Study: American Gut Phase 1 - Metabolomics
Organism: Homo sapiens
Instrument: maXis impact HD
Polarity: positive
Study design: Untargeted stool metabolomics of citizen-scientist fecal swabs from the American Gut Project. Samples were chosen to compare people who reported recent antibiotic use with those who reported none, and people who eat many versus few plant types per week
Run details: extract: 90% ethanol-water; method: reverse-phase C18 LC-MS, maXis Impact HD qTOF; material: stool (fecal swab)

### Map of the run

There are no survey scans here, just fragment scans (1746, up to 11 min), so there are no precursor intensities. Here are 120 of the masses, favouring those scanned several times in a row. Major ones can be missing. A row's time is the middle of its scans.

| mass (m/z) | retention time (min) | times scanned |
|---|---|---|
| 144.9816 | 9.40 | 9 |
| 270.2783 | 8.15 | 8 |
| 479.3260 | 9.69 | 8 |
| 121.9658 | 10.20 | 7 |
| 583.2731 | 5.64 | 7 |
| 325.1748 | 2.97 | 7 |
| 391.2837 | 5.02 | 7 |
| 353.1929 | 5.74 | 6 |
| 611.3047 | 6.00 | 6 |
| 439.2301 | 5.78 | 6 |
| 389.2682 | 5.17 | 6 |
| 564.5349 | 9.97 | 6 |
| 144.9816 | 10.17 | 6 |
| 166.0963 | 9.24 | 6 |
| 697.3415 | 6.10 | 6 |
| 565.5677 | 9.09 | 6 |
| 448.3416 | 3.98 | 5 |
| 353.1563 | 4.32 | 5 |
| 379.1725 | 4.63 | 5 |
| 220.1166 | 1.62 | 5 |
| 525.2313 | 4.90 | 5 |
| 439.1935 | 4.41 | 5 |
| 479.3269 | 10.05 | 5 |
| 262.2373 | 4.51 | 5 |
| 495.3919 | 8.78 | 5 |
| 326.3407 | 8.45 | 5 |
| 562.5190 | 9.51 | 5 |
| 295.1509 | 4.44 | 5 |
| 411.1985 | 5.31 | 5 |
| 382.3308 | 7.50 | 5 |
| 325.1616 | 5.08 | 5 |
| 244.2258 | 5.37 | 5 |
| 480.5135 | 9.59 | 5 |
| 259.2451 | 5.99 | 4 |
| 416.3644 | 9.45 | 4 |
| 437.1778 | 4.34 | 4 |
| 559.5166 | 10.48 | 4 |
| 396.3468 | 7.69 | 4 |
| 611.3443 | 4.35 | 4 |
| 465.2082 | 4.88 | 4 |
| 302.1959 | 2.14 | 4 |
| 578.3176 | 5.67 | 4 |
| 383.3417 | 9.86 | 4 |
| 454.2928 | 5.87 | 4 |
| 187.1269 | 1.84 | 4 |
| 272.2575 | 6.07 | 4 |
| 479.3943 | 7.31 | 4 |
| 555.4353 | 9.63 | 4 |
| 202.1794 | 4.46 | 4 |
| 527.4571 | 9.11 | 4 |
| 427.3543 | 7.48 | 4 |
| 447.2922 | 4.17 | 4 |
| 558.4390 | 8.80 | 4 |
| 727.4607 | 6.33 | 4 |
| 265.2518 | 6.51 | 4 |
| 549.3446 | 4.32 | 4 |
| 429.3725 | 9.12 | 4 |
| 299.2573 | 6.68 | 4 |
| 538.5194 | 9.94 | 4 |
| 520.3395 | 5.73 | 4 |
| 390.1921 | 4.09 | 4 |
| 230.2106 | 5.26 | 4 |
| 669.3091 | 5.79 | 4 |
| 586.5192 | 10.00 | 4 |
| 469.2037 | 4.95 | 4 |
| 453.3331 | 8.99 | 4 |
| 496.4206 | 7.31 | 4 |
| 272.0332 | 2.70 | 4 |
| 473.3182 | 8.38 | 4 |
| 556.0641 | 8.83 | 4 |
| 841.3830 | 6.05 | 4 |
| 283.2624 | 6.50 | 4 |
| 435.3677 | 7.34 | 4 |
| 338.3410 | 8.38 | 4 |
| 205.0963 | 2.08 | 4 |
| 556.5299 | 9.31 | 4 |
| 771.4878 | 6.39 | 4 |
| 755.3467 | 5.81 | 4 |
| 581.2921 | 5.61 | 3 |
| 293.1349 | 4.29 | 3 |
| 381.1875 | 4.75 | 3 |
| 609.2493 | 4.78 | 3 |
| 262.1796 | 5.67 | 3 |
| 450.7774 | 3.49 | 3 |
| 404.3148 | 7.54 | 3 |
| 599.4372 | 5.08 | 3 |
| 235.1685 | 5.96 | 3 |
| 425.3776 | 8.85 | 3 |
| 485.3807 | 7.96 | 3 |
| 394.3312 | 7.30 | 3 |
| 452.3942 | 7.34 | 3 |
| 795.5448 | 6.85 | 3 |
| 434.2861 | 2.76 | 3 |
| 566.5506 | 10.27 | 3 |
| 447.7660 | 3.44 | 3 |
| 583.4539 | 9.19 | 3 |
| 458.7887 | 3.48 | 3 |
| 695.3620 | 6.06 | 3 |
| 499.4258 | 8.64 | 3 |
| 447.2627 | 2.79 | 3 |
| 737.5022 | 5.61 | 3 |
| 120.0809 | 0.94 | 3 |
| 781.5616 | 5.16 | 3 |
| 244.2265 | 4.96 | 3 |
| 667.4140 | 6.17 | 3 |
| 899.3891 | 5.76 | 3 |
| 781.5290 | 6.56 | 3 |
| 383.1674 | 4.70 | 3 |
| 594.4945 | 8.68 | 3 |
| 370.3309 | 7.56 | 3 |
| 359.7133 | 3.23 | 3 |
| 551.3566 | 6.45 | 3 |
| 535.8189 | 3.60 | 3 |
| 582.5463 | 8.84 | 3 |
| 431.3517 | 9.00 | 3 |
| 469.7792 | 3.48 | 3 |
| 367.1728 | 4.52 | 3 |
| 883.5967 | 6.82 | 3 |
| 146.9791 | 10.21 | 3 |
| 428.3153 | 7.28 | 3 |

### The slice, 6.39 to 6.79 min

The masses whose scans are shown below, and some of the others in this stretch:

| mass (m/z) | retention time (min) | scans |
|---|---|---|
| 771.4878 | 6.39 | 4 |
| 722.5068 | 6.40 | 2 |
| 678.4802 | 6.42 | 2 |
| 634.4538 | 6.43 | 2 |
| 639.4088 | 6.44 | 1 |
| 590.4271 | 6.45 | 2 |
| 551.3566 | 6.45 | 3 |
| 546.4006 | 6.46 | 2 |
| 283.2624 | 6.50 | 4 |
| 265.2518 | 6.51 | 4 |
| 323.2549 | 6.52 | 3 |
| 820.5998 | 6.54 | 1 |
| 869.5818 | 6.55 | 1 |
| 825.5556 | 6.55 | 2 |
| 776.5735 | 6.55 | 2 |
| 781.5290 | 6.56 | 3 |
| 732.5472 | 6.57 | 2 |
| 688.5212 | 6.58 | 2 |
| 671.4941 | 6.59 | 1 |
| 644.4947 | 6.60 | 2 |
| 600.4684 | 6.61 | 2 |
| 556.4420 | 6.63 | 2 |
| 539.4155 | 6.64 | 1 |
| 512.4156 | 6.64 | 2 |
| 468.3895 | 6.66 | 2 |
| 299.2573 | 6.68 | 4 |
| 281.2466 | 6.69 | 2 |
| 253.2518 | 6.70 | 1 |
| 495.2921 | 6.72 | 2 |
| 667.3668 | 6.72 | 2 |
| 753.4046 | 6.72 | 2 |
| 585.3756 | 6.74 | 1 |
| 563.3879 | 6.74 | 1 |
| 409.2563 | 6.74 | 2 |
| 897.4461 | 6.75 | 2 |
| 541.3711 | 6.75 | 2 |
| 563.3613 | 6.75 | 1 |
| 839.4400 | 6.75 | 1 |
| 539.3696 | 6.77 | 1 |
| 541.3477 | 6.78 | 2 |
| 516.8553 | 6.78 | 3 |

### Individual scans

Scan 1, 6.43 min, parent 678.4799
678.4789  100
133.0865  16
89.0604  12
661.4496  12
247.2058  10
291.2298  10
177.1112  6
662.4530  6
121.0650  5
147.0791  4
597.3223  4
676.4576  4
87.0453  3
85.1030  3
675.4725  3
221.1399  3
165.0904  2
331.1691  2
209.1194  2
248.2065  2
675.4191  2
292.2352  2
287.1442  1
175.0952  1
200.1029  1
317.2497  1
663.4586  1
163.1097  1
[M+NH4]+ of C35H64O11; a weak lead is CCCCCCCCCc1ccc(OCCOCCOCCOCCOCCOCCOCCOCCOCCOCCO)cc1 or something close to it. Confidence 0.50.
Structure candidates for C35H64O11 [M+NH4]+, most likely first:
CCCCCCCCCc1ccc(OCCOCCOCCOCCOCCOCCOCCOCCOCCOCCO)cc1 (0.26)
CCCCCCC(C)(C)c1ccc(OCCOCCOCCOCCOCCOCCOCCOCCOCCOCCO)cc1 (0.19)
none of these (0.55)
Assigned peaks:
678.4789 precursor
661.4496 C35H65O11+ (loss of NH3)
331.1691 C23H23O2+
291.2298 C19H31O2+
287.1442 C21H19O+
247.2058 C17H27O+
221.1399 C13H19NO2+•
209.1194 C15H15N+•
177.1112 C8H17O4+
175.0952 C8H15O4+
165.0904 C10H13O2+
147.0791 C10H11O+
133.0865 C6H13O3+
121.0650 C8H9O+
89.0604 C4H9O2+

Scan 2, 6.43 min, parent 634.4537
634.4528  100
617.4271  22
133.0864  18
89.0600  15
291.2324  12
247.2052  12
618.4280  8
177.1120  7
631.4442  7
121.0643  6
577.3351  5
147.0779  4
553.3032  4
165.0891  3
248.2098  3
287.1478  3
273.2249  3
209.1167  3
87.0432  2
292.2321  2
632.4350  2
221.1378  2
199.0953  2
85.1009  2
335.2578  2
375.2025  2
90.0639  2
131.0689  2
Tentatively Nonoxynol-9, CCCCCCCCCc1ccc(OCCOCCOCCOCCOCCOCCOCCOCCOCCO)cc1 (C33H60O10, [M+NH4]+). Confidence 0.63.
Structure candidates for C33H60O10 [M+NH4]+, most likely first:
Nonoxynol-9, CCCCCCCCCc1ccc(OCCOCCOCCOCCOCCOCCOCCOCCOCCO)cc1 (0.63)
CCCCCCC(C)(C)c1ccc(OCCOCCOCCOCCOCCOCCOCCOCCOCCO)cc1 (0.07)
CCC(C)CCC(CC)c1ccc(OCCOCCOCCOCCOCCOCCOCCOCCOCCO)cc1 (0.06)
CCC(C)CC(C)(CC)c1ccc(OCCOCCOCCOCCOCCOCCOCCOCCOCCO)cc1 (0.04)
none of these (0.20)
Assigned peaks:
634.4528 precursor
617.4271 C33H61O10+ (loss of NH3)
375.2025 C18H31O8+
335.2578 C21H35O3+
291.2324 C19H31O2+
287.1478 C14H23O6+
247.2052 C17H27O+
221.1378 C10H21O5+
209.1167 C12H17O3+
199.0953 C10H15O4+
177.1120 C8H17O4+
133.0864 C6H13O3+
131.0689 C6H11O3+
121.0643 C8H9O+
89.0600 C4H9O2+
87.0432 C4H7O2+
85.1009 C6H13+

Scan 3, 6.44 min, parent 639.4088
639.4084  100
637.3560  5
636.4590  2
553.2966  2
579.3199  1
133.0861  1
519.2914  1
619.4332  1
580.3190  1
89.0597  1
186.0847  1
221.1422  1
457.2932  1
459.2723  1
Elutes with scan 2, and the two masses fit one molecule, C33H60O10, as [M+NH4]+ there and [M+Na]+ here. Going by this scan only: Ion formula probably C35H59O10+. This scan alone may not settle the call.

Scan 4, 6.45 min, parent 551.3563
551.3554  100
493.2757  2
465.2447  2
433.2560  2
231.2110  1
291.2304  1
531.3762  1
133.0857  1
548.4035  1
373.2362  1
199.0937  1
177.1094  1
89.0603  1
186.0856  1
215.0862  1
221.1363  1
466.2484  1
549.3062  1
Ion formula probably C31H51O8+. This scan alone may not settle the call. Confidence 0.80.
Assigned peaks:
551.3554 precursor
493.2757 C27H41O8+ (loss of C4H10)
465.2447 C25H37O8+ (loss of C6H14)
433.2560 C25H37O6+
373.2362 C23H33O4+
291.2304 C19H31O2+
231.2110 C17H27+
215.0862 C17H11+

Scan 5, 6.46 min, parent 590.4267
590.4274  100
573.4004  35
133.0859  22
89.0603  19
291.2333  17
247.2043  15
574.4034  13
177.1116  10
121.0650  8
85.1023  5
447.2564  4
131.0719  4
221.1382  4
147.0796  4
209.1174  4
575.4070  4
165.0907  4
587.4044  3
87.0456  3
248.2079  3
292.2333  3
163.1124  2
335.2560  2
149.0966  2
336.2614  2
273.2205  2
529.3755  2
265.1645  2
Likely formula C31H56O9 ([M+NH4]+, ion C31H60NO9+). Confidence 0.78.
Structure candidates for C31H56O9 [M+NH4]+, most likely first:
CCCCCCC(C)(C)c1ccc(OCCOCCOCCOCCOCCOCCOCCOCCO)cc1 (0.19)
CCCCCCCCCc1ccc(OCCOCCOCCOCCOCCOCCOCCOCCO)cc1 (0.18)
none of these (0.63)
Assigned peaks:
590.4274 precursor
573.4004 C31H57O9+ (loss of NH3)
529.3755 C29H53O8+ (loss of C2H7NO)
447.2564 C22H39O9+
273.2205 C19H29O+
265.1645 C12H25O6+
247.2043 C17H27O+
209.1174 C12H17O3+
165.0907 C10H13O2+
149.0966 C10H13O+
147.0796 C10H11O+
121.0650 C8H9O+

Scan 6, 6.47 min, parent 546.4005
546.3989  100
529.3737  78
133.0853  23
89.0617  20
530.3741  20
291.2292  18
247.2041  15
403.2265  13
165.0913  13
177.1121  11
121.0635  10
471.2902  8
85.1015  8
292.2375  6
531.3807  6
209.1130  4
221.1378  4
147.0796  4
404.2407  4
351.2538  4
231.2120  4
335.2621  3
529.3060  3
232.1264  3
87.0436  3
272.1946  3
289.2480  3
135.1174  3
Likely formula C29H52O8 ([M+NH4]+, ion C29H56NO8+). Confidence 0.88.
Structure candidates for C29H52O8 [M+NH4]+, most likely first:
CCCCCCC(C)(C)c1ccc(OCCOCCOCCOCCOCCOCCOCCO)cc1 (0.21)
CCCCCCCCCc1ccc(OCCOCCOCCOCCOCCOCCOCCO)cc1 (0.12)
none of these (0.67)
Assigned peaks:
546.3989 precursor
529.3737 C29H53O8+ (loss of NH3)
291.2292 C19H31O2+
247.2041 C17H27O+
165.0913 C10H13O2+
147.0796 C10H11O+
135.1174 C10H15+
121.0635 C8H9O+
87.0436 C4H7O2+
85.1015 C6H13+

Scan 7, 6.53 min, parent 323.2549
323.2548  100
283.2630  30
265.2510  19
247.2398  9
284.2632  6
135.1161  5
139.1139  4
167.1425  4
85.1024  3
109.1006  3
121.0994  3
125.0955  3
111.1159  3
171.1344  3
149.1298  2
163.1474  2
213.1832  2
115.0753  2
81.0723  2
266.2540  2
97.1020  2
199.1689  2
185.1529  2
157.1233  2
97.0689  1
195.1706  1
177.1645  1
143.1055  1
Ion formula probably C18H36NaO3+. Confidence 0.85.
Assigned peaks:
323.2548 precursor
283.2630 C18H35O2+ (loss of HNaO)
213.1832 C13H25O2+
199.1689 C12H23O2+
195.1706 C11H24NaO+
185.1529 C11H21O2+
167.1425 C11H19O+
163.1474 C12H19+
143.1055 C8H15O2+
135.1161 C10H15+
125.0955 C8H13O+
115.0753 C6H11O2+
111.1159 C8H15+
109.1006 C8H13+

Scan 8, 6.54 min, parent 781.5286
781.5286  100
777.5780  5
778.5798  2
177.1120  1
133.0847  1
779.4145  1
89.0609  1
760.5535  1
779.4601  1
Ion formula probably C38H78NaO14+. This ion alone may not settle the call.

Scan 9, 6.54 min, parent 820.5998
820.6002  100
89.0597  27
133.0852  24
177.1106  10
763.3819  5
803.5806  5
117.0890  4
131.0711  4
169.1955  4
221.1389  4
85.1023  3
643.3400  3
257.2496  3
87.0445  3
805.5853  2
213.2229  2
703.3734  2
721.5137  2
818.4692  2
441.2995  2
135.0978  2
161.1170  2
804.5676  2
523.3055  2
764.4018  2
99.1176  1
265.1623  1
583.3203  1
Ion formula probably C40H86NO15+. This scan alone may not settle the call. Confidence 0.73.
Structure candidates for C40H82O15 [M+NH4]+, most likely first:
CCCCCCCCCCCCOCCOCCOCCOCCOCCOCCOCCOCCOCCOCCOCCOCCOCCOCCO (0.24)
CCCCCCOCCOCCOCCOCCOCCOCCOCCOCCOCCOCCOCCOCCOCCOCCOCCCCCC (0.10)
none of these (0.66)
Assigned peaks:
820.6002 precursor
804.5676 C39H82NO15+ (loss of CH4)
441.2995 C28H41O4+
265.1623 C12H25O6+
221.1389 C10H21O5+
177.1106 C8H17O4+
169.1955 C12H25+
161.1170 C8H17O3+
133.0852 C6H13O3+
99.1176 C7H15+
89.0597 C4H9O2+
87.0445 C4H7O2+

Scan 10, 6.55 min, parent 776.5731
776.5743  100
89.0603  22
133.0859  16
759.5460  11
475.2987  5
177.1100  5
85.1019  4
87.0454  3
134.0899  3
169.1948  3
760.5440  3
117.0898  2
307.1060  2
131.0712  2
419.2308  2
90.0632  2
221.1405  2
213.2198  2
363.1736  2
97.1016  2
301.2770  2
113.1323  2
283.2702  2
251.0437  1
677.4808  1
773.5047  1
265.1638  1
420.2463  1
[M+NH4]+ of C38H78O14; a weak lead is CCCCCCCCCCCCOCCOCCOCCOCCOCCOCCOCCOCCOCCOCCOCCOCCOCCO or something close to it. Confidence 0.52. Class: Organooxygen compounds.
Structure candidates for C38H78O14 [M+NH4]+, most likely first:
CCCCCCCCCCCCOCCOCCOCCOCCOCCOCCOCCOCCOCCOCCOCCOCCOCCO (0.37)
none of these (0.63)
Assigned peaks:
776.5743 precursor
760.5440 C37H78NO14+ (loss of CH4)
759.5460 C38H79O14+ (loss of NH3)
677.4808 C36H69O11+
265.1638 C12H25O6+
213.2198 C14H29O+
169.1948 C12H25+
133.0859 C6H13O3+
117.0898 C6H13O2+
113.1323 C8H17+
97.1016 C7H13+
89.0603 C4H9O2+
85.1019 C6H13+

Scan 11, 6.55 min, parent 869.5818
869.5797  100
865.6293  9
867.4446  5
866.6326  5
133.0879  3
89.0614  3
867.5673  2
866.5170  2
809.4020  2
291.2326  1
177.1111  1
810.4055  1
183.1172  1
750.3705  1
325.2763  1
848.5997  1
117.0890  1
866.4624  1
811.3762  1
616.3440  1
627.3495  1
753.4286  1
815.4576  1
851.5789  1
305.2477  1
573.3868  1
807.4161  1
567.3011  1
Ion formula probably C42H86NaO16+. This ion alone may not settle the call.

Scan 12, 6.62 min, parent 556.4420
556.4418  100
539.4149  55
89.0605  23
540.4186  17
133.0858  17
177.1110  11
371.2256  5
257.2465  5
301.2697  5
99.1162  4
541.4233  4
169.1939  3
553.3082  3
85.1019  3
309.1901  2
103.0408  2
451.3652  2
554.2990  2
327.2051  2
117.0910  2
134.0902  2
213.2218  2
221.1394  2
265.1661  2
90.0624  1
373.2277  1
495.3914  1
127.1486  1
[M+NH4]+ of C28H58O9; a weak lead is Octaethylene glycol monododecyl ether, CCCCCCCCCCCCOCCOCCOCCOCCOCCOCCOCCOCCO or something close to it. Confidence 0.63.
Assigned peaks:
556.4418 precursor
539.4149 C28H59O9+ (loss of NH3)
371.2256 C16H35O9+
257.2465 C16H33O2+
177.1110 C8H17O4+
169.1939 C12H25+
133.0858 C6H13O3+
99.1162 C7H15+
89.0605 C4H9O2+
85.1019 C6H13+

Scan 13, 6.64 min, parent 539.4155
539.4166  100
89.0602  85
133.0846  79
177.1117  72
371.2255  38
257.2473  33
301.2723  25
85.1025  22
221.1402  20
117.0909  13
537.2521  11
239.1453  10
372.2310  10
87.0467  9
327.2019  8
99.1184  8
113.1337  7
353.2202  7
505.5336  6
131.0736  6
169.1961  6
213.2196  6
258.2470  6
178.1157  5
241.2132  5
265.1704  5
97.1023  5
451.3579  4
Elutes with scan 12, and the two masses fit one molecule, C28H58O9, as [M+NH4]+ there and [M+H]+ here. So this ion is probably C28H59O9+.
Structure candidates for C28H58O9 [M+H]+, most likely first:
Octaethylene glycol monododecyl ether, CCCCCCCCCCCCOCCOCCOCCOCCOCCOCCOCCOCCO (0.50)
none of these (0.50)
Assigned peaks:
539.4166 precursor
371.2255 C16H35O9+
327.2019 C14H31O8+
301.2723 C18H37O3+
257.2473 C16H33O2+
213.2196 C14H29O+
177.1117 C8H17O4+
133.0846 C6H13O3+
117.0909 C6H13O2+
89.0602 C4H9O2+

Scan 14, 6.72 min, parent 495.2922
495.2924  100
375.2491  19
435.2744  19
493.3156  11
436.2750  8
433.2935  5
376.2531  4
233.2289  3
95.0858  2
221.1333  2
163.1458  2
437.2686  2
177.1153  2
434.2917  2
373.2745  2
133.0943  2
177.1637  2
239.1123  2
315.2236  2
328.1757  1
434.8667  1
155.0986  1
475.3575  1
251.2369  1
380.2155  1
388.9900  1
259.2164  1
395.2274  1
Ion formula probably C25H44NaO8+. Confidence 0.74.
Assigned peaks:
495.2924 precursor
435.2744 C25H39O6+
433.2935 C24H42NaO5+ (loss of CH2O3)
375.2491 C21H36NaO4+
373.2745 C24H37O3+
251.2369 C17H31O+
239.1123 C9H19O7+
221.1333 C17H17+
177.1637 C13H21+
95.0858 C7H11+

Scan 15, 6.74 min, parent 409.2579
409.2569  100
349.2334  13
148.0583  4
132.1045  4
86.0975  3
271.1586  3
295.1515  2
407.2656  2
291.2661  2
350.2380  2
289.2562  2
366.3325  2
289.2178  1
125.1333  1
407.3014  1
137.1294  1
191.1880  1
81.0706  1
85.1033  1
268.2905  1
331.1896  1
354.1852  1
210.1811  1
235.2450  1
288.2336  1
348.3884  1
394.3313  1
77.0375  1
Fragments with one fitting formula: 81.0706 C6H9+.

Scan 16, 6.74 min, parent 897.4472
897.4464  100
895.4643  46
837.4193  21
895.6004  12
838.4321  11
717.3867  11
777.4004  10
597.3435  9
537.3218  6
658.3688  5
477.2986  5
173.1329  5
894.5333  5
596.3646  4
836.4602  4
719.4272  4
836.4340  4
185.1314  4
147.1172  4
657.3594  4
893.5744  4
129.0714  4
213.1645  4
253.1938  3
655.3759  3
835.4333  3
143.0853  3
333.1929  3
Ion formula probably C43H70NaO18+. This scan alone may not settle the call. Confidence 0.73.
Assigned peaks:
897.4464 precursor
837.4193 C41H66NaO16+ (loss of C2H4O2)
835.4333 C40H67O18+ (loss of C3H3Na)
719.4272 C38H64NaO11+
658.3688 C35H55NaO10+•
657.3594 C35H54NaO10+
655.3759 C36H56NaO9+
253.1938 C19H25+
213.1645 C16H21+
185.1314 C14H17+
173.1329 C13H17+
147.1172 C11H15+
143.0853 C11H11+

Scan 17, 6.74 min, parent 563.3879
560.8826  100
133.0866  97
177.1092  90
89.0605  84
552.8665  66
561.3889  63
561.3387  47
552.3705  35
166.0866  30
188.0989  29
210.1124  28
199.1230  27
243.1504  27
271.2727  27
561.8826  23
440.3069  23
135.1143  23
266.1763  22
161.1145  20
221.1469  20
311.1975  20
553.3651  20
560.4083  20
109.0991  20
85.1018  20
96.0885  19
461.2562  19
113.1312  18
Fragments with one fitting formula: 113.1312 C8H17+, 89.0605 C4H9O2+, 85.1018 C6H13+. Commonly read as 89.0605 (polyethylene glycol unit), though other structures fit.

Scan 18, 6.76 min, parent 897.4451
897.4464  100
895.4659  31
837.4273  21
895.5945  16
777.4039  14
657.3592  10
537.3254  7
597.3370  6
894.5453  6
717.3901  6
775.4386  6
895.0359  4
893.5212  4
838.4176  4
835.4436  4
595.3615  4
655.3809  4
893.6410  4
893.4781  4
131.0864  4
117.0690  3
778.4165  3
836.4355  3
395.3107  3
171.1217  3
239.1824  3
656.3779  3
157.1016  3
Precursor loses C2H4O2 to 837.4273. Fragments with one fitting formula: 157.1016 C12H13+, 117.0690 C9H9+.

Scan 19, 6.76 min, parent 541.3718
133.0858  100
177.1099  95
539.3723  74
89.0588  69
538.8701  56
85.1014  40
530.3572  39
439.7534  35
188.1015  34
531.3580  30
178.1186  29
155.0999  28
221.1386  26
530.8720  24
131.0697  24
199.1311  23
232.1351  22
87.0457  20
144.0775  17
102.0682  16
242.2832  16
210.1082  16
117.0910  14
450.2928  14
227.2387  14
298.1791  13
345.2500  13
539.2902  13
Ion formula probably C30H53O8+. This scan alone may not settle the call.

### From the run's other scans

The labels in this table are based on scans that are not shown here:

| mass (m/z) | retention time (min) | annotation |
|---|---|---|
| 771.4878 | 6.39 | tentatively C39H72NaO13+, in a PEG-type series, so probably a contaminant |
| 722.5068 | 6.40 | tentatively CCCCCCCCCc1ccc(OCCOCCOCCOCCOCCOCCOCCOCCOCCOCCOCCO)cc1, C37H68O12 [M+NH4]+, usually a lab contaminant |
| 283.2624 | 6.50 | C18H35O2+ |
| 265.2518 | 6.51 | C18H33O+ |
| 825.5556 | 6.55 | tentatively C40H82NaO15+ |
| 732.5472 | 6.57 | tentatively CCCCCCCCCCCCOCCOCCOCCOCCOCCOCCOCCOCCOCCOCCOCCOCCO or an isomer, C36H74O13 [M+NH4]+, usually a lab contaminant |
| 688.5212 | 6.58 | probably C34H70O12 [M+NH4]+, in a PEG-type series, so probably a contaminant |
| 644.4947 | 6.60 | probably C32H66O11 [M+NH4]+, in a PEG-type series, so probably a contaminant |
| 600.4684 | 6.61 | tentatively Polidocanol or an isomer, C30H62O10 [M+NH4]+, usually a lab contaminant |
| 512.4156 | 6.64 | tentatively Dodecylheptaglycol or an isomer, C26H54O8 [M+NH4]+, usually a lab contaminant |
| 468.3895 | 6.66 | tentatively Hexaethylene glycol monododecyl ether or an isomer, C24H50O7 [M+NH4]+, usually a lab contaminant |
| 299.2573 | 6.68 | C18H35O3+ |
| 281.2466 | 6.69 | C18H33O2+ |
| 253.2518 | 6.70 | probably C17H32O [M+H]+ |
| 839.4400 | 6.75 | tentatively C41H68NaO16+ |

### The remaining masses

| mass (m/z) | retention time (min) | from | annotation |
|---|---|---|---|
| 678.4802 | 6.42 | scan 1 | tentatively CCCCCCCCCc1ccc(OCCOCCOCCOCCOCCOCCOCCOCCOCCOCCO)cc1 or an isomer, C35H64O11 [M+NH4]+, usually a lab contaminant |
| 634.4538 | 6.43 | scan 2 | tentatively Nonoxynol-9, C33H60O10 [M+NH4]+, usually a lab contaminant |
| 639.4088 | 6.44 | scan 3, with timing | tentatively C35H59O10+, though it may just be [M+Na]+ of the molecule that gives 634.4538 (tentatively Nonoxynol-9), usually a lab contaminant |
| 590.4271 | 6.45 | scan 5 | probably C31H56O9 [M+NH4]+, in a PEG-type series, so probably a contaminant |
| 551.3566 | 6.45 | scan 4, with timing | tentatively C31H51O8+, though it may just be [M+Na]+ of the molecule that gives 546.4006 (C29H52O8) |
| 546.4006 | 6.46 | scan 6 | probably C29H52O8 [M+NH4]+, in a PEG-type series, so probably a contaminant |
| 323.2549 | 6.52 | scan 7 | tentatively C18H36NaO3+ |
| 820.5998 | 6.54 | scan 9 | tentatively C40H86NO15+, in a PEG-type series, so probably a contaminant |
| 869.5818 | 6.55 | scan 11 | tentatively C42H86NaO16+ |
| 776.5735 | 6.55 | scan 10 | tentatively CCCCCCCCCCCCOCCOCCOCCOCCOCCOCCOCCOCCOCCOCCOCCOCCOCCO or an isomer, C38H78O14 [M+NH4]+, usually a lab contaminant |
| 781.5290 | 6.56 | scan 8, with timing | probably [M+Na]+ of the molecule that gives 776.5735 (C38H78O14), usually a lab contaminant |
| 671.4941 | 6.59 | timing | probably [M+H]+ of the molecule that gives 688.5212 (C34H70O12), in a PEG-type series, so probably a contaminant |
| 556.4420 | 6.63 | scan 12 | tentatively Octaethylene glycol monododecyl ether or an isomer, C28H58O9 [M+NH4]+, usually a lab contaminant |
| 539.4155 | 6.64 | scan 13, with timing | probably [M+H]+ of the molecule that gives 556.4420 (tentatively Octaethylene glycol monododecyl ether or an isomer), usually a lab contaminant |
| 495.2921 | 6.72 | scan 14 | tentatively C25H44NaO8+ |
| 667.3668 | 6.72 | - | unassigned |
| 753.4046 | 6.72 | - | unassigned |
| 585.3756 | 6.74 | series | likely an ethoxylated polymer, one of a series 44.026 Da apart in neutral mass |
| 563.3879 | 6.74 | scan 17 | unassigned |
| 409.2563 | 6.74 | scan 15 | unassigned |
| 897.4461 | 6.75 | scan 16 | tentatively C43H70NaO18+ |
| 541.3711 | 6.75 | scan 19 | tentatively C30H53O8+ |
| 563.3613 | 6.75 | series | likely an ethoxylated polymer, one of a series 44.026 Da apart in neutral mass |
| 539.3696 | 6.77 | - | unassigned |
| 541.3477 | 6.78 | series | likely an ethoxylated polymer, one of a series 44.026 Da apart in neutral mass |
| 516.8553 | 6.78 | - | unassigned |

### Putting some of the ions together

- At 6.55 min, 2 masses probably come from one molecule, tentatively CCCCCCCCCCCCOCCOCCOCCOCCOCCOCCOCCOCCOCCOCCOCCOCCOCCO or an isomer (C38H78O14), usually a lab contaminant: 776.5735 [M+NH4]+ and 781.5290 [M+Na]+.
- At 6.58 min, 2 masses probably come from one molecule, C34H70O12, in a PEG-type series, so probably a contaminant: 688.5212 [M+NH4]+ and 671.4941 [M+H]+.
- At 6.63 min, 2 masses probably come from one molecule, tentatively Octaethylene glycol monododecyl ether or an isomer (C28H58O9), usually a lab contaminant: 556.4420 [M+NH4]+ and 539.4155 [M+H]+.